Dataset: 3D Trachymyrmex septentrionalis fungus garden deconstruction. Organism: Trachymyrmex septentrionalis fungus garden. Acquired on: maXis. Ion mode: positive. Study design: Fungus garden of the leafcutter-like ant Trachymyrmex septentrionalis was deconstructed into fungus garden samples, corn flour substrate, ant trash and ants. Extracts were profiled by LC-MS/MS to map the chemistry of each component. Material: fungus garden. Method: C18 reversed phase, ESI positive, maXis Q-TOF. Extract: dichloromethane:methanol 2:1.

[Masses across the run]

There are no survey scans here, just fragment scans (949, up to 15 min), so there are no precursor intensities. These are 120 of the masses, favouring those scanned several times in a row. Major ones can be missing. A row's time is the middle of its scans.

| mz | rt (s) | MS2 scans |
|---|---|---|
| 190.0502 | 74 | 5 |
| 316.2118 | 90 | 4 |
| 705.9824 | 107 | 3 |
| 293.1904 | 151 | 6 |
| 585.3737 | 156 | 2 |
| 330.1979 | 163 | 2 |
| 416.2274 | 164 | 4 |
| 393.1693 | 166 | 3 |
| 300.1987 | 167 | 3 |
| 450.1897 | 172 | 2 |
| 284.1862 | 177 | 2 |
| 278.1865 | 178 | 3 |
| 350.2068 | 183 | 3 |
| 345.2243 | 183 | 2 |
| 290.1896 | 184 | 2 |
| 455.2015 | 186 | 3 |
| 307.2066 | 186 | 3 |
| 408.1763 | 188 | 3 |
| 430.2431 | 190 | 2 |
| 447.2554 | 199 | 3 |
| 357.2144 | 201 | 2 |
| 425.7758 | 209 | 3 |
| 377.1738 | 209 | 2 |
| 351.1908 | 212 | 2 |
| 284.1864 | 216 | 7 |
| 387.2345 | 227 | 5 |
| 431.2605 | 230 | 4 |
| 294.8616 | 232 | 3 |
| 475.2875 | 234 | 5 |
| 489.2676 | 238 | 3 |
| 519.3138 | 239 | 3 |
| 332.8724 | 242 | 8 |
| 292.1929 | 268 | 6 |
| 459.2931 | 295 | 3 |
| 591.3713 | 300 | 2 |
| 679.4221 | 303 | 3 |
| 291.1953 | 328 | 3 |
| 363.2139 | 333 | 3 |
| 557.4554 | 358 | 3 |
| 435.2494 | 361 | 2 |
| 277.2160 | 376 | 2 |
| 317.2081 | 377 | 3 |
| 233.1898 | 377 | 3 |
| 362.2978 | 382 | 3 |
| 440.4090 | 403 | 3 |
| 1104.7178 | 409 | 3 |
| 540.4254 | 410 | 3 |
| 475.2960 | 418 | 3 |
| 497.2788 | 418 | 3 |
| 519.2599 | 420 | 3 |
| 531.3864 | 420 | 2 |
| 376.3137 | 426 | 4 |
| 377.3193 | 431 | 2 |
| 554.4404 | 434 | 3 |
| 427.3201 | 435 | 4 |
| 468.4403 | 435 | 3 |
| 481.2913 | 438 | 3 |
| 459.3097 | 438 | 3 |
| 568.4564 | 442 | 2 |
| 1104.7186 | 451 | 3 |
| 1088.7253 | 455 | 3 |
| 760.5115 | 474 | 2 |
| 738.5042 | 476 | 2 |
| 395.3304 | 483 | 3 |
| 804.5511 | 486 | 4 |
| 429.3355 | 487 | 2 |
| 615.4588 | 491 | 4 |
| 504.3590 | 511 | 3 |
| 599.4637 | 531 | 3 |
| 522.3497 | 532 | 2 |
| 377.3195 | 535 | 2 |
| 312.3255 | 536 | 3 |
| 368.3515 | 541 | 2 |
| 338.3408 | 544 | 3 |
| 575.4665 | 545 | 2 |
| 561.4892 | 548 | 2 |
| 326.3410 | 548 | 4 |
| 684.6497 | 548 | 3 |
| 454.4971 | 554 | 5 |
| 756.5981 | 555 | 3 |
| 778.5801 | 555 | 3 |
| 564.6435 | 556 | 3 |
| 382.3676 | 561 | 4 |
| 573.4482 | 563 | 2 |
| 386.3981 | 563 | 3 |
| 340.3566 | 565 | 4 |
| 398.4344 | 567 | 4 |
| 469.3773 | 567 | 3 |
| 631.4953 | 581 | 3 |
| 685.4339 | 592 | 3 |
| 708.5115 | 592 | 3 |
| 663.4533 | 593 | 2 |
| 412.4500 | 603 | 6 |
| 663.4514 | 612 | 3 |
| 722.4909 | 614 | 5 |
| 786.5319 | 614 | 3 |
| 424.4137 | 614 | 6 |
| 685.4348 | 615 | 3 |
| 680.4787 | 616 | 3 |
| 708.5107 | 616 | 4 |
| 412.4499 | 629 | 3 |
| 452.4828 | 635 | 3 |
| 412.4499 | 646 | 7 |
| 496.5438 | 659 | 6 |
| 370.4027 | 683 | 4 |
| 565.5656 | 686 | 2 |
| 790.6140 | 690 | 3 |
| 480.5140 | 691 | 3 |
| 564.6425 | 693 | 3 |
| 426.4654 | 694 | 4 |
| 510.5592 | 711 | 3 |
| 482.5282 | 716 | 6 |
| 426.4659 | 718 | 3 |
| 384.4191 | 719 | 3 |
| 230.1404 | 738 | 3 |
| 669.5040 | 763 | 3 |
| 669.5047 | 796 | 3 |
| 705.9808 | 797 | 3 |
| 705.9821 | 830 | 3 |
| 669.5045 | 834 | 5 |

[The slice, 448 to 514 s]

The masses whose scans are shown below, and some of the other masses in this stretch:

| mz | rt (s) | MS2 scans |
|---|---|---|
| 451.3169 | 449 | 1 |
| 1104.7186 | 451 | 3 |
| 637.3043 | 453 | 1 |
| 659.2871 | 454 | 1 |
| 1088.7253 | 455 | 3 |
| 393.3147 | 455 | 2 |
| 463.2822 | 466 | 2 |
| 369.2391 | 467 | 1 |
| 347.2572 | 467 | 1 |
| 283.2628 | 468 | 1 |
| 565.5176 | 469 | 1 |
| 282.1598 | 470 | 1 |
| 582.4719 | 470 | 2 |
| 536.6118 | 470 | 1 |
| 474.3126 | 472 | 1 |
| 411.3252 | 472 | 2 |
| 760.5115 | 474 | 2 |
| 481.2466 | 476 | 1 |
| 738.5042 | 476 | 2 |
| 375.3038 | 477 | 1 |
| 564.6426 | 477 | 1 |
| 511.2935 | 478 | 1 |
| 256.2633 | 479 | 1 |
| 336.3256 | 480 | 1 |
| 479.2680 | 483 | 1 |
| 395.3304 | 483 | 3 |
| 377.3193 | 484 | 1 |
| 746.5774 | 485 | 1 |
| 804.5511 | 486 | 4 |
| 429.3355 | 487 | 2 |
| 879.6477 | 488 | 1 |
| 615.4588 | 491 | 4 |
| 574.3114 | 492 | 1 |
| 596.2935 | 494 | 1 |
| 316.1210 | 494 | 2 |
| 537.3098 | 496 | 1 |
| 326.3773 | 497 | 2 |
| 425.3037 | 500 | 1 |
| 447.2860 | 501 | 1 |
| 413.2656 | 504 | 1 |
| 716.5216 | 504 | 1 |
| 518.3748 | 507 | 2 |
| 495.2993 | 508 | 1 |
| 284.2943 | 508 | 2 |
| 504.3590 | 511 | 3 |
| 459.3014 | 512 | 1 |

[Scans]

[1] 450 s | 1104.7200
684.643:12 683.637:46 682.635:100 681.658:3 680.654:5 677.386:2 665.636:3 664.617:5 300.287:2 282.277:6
[M+H]+ of C54H106NO19P; a weak lead is MIPC-D (C24), CCCCCCCCCCCCCCCCCCCCCC(O)C(O)C(=O)NC(COP(=O)(O)OC1C(O)C(O)C(O)C(O)C1OC1OC(CO)C(O)C(O)C1O)C(O)C(O)CCCCCCCCCCCCCC or something close to it.
Structure candidates for C54H106NO19P [M+H]+, most likely first:
- MIPC-D (C24), CCCCCCCCCCCCCCCCCCCCCC(O)C(O)C(=O)NC(COP(=O)(O)OC1C(O)C(O)C(O)C(O)C1OC1OC(CO)C(O)C(O)C1O)C(O)C(O)CCCCCCCCCCCCCC (0.17)
- none of these (0.83)
Fragment ions:
- 682.635 C42H84NO5+
- 684.643 C42H87NO3P+

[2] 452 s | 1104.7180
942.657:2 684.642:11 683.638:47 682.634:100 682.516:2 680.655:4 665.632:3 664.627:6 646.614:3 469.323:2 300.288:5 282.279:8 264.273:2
[M+H]+ of C54H106NO19P; a weak lead is MIPC-D (C24), CCCCCCCCCCCCCCCCCCCCCC(O)C(O)C(=O)NC(COP(=O)(O)OC1C(O)C(O)C(O)C(O)C1OC1OC(CO)C(O)C(O)C1O)C(O)C(O)CCCCCCCCCCCCCC or something close to it.
Structure candidates for C54H106NO19P [M+H]+, most likely first:
- MIPC-D (C24), CCCCCCCCCCCCCCCCCCCCCC(O)C(O)C(=O)NC(COP(=O)(O)OC1C(O)C(O)C(O)C(O)C1OC1OC(CO)C(O)C(O)C1O)C(O)C(O)CCCCCCCCCCCCCC (0.17)
- none of these (0.83)
Fragment ions:
- 282.279 C18H36NO+
- 664.627 C42H82NO4+
- 682.634 C42H84NO5+

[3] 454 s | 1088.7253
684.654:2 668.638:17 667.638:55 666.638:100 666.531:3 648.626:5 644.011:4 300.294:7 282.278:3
Ion formula probably C54H107NO18P+. Likely class: Sphingolipids.
Structure candidates for C54H106NO18P [M+H]+, most likely first:
- MIPC t18:0/24:0, CCCCCCCCCCCCCCCCCCCCCCC(O)C(=O)NC(COP(=O)(O)OC1C(O)C(O)C(O)C(O)C1OC1OC(CO)C(O)C(O)C1O)C(O)C(O)CCCCCCCCCCCCCC (0.16)
- none of these (0.84)

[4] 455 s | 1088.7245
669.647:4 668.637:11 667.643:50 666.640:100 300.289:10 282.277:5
Ion formula probably C54H107NO18P+. Likely class: Sphingolipids.
Structure candidates for C54H106NO18P [M+H]+, most likely first:
- MIPC t18:0/24:0, CCCCCCCCCCCCCCCCCCCCCCC(O)C(=O)NC(COP(=O)(O)OC1C(O)C(O)C(O)C(O)C1OC1OC(CO)C(O)C(O)C1O)C(O)C(O)CCCCCCCCCCCCCC (0.16)
- none of these (0.84)
Fragment ions:
- 300.289 C18H38NO2+
- 666.640 C42H84NO4+

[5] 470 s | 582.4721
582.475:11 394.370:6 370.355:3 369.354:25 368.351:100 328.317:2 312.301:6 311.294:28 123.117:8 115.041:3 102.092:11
The ion is C34H64NO6+. A better scan would help confirm this.
Fragment ions:
- 102.092 C5H12NO+
- 123.117 C9H15+
- 311.294 C20H39O2+
- 368.351 C23H46NO2+
- 394.370 C25H48NO2+
- 582.475 C34H64NO6+ (precursor)

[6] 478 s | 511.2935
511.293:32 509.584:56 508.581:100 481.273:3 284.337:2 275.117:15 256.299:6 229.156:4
The ion is C29H45NaO4P+. This ion alone may not settle the call. Some main peaks are unassigned, so the spectrum may be mixed.

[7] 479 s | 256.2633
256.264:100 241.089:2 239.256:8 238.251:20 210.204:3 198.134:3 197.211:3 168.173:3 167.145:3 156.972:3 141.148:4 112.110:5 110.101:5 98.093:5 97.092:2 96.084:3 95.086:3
Ion formula probably C16H34NO+.

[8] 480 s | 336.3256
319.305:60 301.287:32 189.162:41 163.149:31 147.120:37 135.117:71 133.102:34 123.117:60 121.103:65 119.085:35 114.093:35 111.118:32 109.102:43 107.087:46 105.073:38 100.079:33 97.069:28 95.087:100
Ion formula probably C22H42NO+. A better scan would help confirm this. Some main peaks are unassigned, so the spectrum may be mixed.

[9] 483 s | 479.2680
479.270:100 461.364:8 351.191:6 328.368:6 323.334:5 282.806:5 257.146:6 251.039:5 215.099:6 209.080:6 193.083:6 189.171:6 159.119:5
Ion formula probably C28H41NaO3P+. This ion alone may not settle the call.

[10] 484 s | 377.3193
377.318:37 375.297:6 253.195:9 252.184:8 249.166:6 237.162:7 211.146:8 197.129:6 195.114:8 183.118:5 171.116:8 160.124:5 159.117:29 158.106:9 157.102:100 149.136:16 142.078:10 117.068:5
Ion formula probably C28H41+. A better scan would help confirm this.
Fragment ions:
- 157.102 C12H13+
- 159.117 C12H15+
- 171.116 C13H15+
- 183.118 C14H15+
- 249.166 C19H21+
- 253.195 C19H25+
- 377.318 C28H41+ (precursor)

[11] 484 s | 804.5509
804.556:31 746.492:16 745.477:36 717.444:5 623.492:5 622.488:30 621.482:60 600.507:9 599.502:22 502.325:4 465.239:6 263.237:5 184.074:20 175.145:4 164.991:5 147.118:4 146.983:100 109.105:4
A weak lead: PC 36:4, C44H80NO8P, [M+Na]+.
Fragment ions:
- 146.983 C2H5NaO4P+
- 502.325 C24H50NNaO6P+
- 745.477 C41H71NaO8P+ (C3H9N lost)
- 746.492 C41H72NaO8P+•
- 804.556 C44H80NNaO8P+ (precursor)

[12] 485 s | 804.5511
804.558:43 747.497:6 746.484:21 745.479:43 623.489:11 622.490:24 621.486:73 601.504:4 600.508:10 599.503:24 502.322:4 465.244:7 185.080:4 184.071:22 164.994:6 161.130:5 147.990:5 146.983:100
A weak lead: PC 36:4, C44H80NO8P, [M+Na]+.
Fragment ions:
- 146.983 C2H5NaO4P+
- 185.080 C7H14NaO4+
- 465.244 C25H38O6P+
- 745.479 C41H71NaO8P+ (C3H9N lost)
- 747.497 C41H73NaO8P+ (C3H7N lost)
- 804.558 C44H80NNaO8P+ (precursor)

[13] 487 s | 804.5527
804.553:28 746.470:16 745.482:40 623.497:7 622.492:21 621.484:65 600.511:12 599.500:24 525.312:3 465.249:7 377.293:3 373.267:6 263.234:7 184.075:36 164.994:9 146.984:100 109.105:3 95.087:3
A weak lead: PC 36:4, C44H80NO8P, [M+Na]+.
Fragment ions:
- 146.984 C4H4O4P+
- 164.994 C2H7NaO5P+
- 184.075 C12H10NO+
- 263.234 C16H32NaO+
- 622.492 C35H70NNaO4P+
- 745.482 C41H71NaO8P+ (C3H9N lost)
- 804.553 C44H80NNaO8P+ (precursor)

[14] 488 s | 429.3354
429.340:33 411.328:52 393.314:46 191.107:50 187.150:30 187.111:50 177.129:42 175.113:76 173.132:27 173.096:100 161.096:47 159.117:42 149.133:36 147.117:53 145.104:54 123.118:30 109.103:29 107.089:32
C28H45O3+; most likely C28H44O3 as [M+H]+. No structure assigned. Likely class: Steroids and steroid derivatives.
Structure candidates for C28H44O3 [M+H]+, most likely first:
- Ergosterol peroxide, CC(C)C(C)C=CC(C)C1CCC2C1(C)CCC1C23C=CC2(CC(O)CCC12C)OO3 (0.30)
- CC(C)CC=CC(C)C1CCC2C1(C)CCC1C23C=CC2(CC(C)(O)CCC12C)OO3 (0.09)
- CC(C)C(C)C=CC(C)C1CCC2(C)C1CCC1C3(C)CCC(O)CC34C=CC12OO4 (0.04)
- none of these (0.57)
Fragment ions:
- 123.118 C9H15+
- 147.117 C11H15+
- 149.133 C11H17+
- 159.117 C12H15+
- 161.096 C11H13O+
- 173.096 C12H13O+
- 175.113 C12H15O+
- 177.129 C12H17O+
- 187.150 C14H19+
- 191.107 C12H15O2+
- 411.328 C28H43O2+ (H2O lost)
- 429.340 C28H45O3+ (precursor)

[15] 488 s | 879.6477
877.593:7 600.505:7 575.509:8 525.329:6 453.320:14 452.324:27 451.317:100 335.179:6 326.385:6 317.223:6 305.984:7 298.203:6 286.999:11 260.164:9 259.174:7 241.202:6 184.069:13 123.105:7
Appears at about the same time as scan 14, and the two masses fit one molecule, C28H44O3, as [M+H]+ there and [2M+Na]+ here. That would make the ion C56H88NaO6+.

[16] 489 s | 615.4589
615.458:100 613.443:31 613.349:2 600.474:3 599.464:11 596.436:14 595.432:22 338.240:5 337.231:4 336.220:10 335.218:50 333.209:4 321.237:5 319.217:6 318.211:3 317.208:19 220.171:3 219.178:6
Ion formula probably C36H64NaO6+.

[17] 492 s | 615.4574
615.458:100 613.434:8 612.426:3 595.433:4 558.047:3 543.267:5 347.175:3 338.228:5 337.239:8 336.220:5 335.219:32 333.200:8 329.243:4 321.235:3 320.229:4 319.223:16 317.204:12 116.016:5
Ion formula probably C36H64NaO6+.

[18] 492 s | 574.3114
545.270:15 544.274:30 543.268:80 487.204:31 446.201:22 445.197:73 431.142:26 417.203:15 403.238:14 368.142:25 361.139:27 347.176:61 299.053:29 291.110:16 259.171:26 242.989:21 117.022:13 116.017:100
Ion formula probably C26H50NNaO9P+. This spectrum alone may not be enough to confirm it.
Fragment ions:
- 259.171 C17H23O2+
- 361.139 C14H27NaO7P+
- 403.238 C23H33NO5+•
- 445.197 C19H35NaO8P+
- 543.268 C25H45NaO9P+ (CH5N lost)

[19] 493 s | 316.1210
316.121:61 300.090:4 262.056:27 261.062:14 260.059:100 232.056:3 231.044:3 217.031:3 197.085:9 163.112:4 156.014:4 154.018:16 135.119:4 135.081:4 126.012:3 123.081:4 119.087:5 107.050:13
[M+H]+ of C17H18ClN3O, probably Bumetrizole, Cc1cc(-n2nc3ccc(Cl)cc3n2)c(O)c(C(C)(C)C)c1. Likely class: Azoles.
Structure candidates for C17H18ClN3O [M+H]+, most likely first:
- Bumetrizole, Cc1cc(-n2nc3ccc(Cl)cc3n2)c(O)c(C(C)(C)C)c1 (0.89)
- none of these (0.11)
Fragment ions:
- 107.050 C7H7O+
- 119.087 C9H11+
- 123.081 C8H11O+
- 135.081 C9H11O+
- 154.018 C6H5ClN3+ from *n1nc2ccc(Cl)cc2n1
- 197.085 C10H14ClN2+
- 260.059 C13H11ClN3O+ from *c1cc(C)cc(-n2nc3ccc(Cl)cc3n2)c1O
- 316.121 C17H19ClN3O+ (precursor)

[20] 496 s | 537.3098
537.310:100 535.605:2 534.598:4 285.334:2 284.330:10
Ion formula probably C31H47NaO4P+. This ion alone may not settle the call.

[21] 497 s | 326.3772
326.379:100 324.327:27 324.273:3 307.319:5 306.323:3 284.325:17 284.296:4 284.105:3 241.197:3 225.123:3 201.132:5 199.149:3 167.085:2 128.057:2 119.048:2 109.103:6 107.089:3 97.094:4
Ion formula probably C22H48N+. A better scan would help confirm this.

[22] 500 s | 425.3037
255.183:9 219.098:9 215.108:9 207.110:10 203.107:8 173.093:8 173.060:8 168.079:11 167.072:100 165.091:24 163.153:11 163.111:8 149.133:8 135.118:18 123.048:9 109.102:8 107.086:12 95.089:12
Ion formula probably C28H41O3+. Some main peaks are unassigned, so the spectrum may be mixed.

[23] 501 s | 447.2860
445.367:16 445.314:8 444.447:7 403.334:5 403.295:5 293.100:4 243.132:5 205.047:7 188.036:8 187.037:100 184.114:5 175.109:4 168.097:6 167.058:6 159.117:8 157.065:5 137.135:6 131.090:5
C28H40NaO3+; most likely C28H40O3 as [M+Na]+. No structure assigned. A better scan would help confirm this.
Fragment ions:
- 157.065 C11H9O+
- 159.117 C12H15+
- 175.109 C10H16NaO+
- 187.037 C9H8NaO3+

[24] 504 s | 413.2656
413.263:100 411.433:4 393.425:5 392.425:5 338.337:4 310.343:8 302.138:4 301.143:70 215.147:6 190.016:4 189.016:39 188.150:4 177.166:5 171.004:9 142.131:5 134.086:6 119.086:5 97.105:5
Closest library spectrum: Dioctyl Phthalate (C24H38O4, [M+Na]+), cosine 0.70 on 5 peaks; too weak to name it. No confident formula. Low-mass fragments fit 119.086 C9H11+.

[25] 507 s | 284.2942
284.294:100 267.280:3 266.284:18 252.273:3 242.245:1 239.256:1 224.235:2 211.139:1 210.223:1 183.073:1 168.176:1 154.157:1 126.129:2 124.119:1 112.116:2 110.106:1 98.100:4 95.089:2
C18H38NO+; most likely C18H37NO as [M+H]+. No structure assigned.
Fragment ions:
- 126.129 C8H16N+
- 168.176 C11H22N+
- 210.223 C14H28N+ (C4H10O lost)
- 266.284 C18H36N+ (H2O lost)
- 284.294 C18H38NO+ (precursor)

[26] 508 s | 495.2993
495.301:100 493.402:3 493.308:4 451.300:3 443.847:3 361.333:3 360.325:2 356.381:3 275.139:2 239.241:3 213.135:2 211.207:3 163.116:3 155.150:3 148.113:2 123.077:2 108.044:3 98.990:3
The ion is C29H45NaO3P+. This ion alone may not settle the call.

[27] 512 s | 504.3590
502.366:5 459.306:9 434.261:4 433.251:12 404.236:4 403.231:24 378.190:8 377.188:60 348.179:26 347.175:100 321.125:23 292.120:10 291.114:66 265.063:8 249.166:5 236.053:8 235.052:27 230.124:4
Ion formula probably C30H51NO3P+. A better scan would help confirm this.

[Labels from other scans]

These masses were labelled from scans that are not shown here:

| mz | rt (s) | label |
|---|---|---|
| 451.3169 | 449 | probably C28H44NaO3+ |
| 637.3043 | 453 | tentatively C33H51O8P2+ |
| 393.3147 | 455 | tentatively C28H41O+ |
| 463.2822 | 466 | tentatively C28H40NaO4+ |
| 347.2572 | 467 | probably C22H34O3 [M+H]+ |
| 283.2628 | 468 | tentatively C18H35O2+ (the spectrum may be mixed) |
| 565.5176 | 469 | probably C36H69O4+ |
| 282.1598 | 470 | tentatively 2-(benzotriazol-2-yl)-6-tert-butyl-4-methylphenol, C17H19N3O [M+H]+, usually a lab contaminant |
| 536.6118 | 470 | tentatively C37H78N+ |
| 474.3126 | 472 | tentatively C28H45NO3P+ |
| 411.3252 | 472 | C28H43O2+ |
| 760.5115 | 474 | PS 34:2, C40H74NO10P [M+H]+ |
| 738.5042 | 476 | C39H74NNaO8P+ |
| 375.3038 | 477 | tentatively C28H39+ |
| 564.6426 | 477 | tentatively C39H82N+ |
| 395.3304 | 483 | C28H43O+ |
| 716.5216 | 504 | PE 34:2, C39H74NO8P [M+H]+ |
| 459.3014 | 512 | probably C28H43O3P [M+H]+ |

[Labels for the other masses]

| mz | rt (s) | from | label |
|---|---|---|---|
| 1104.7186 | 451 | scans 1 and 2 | tentatively MIPC-D (C24) or an isomer, C54H106NO19P [M+H]+ |
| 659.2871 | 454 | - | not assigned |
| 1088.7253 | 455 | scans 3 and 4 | tentatively C54H107NO18P+ |
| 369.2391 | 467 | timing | probably [M+Na]+ of the molecule that gives 347.2572 (C22H34O3) |
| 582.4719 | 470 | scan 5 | probably C34H64NO6+ |
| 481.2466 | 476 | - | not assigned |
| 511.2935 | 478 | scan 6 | probably C29H45NaO4P+ (the spectrum may be mixed) |
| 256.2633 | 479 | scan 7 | tentatively C16H34NO+ |
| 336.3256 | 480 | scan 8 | tentatively C22H42NO+ (the spectrum may be mixed) |
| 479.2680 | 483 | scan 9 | tentatively C28H41NaO3P+ |
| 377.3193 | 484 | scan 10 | tentatively C28H41+ |
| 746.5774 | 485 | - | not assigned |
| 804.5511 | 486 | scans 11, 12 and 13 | tentatively PC 36:4, C44H80NO8P [M+Na]+ |
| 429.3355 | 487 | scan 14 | probably C28H44O3 [M+H]+ |
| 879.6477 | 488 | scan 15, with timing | probably [2M+Na]+ of the molecule that gives 429.3355 (C28H44O3) |
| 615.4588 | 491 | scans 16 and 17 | tentatively C36H64NaO6+ |
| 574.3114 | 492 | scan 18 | tentatively C26H50NNaO9P+ |
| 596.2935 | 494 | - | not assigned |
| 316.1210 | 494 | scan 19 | likely Bumetrizole, C17H18ClN3O [M+H]+, usually a lab contaminant |
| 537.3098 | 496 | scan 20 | tentatively C31H47NaO4P+ |
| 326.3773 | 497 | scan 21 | tentatively C22H48N+ |
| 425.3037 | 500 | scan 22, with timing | probably [M+H]+ of the molecule that gives 447.2860 (C28H40O3) |
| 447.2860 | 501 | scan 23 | probably C28H40O3 [M+Na]+ |
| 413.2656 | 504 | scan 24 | not assigned |
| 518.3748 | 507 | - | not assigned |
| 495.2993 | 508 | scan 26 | probably C29H45NaO3P+ |
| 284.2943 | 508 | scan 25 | probably C18H37NO [M+H]+ |
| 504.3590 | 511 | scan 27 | tentatively C30H51NO3P+ |

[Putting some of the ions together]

- At 467 s, 2 masses probably come from one molecule, C22H34O3: 347.2572 [M+H]+ and 369.2391 [M+Na]+.
- At 487 s, 2 masses probably come from one molecule, C28H44O3: 429.3355 [M+H]+ and 879.6477 [2M+Na]+.
- At 501 s, 2 masses probably come from one molecule, C28H40O3: 447.2860 [M+Na]+ and 425.3037 [M+H]+.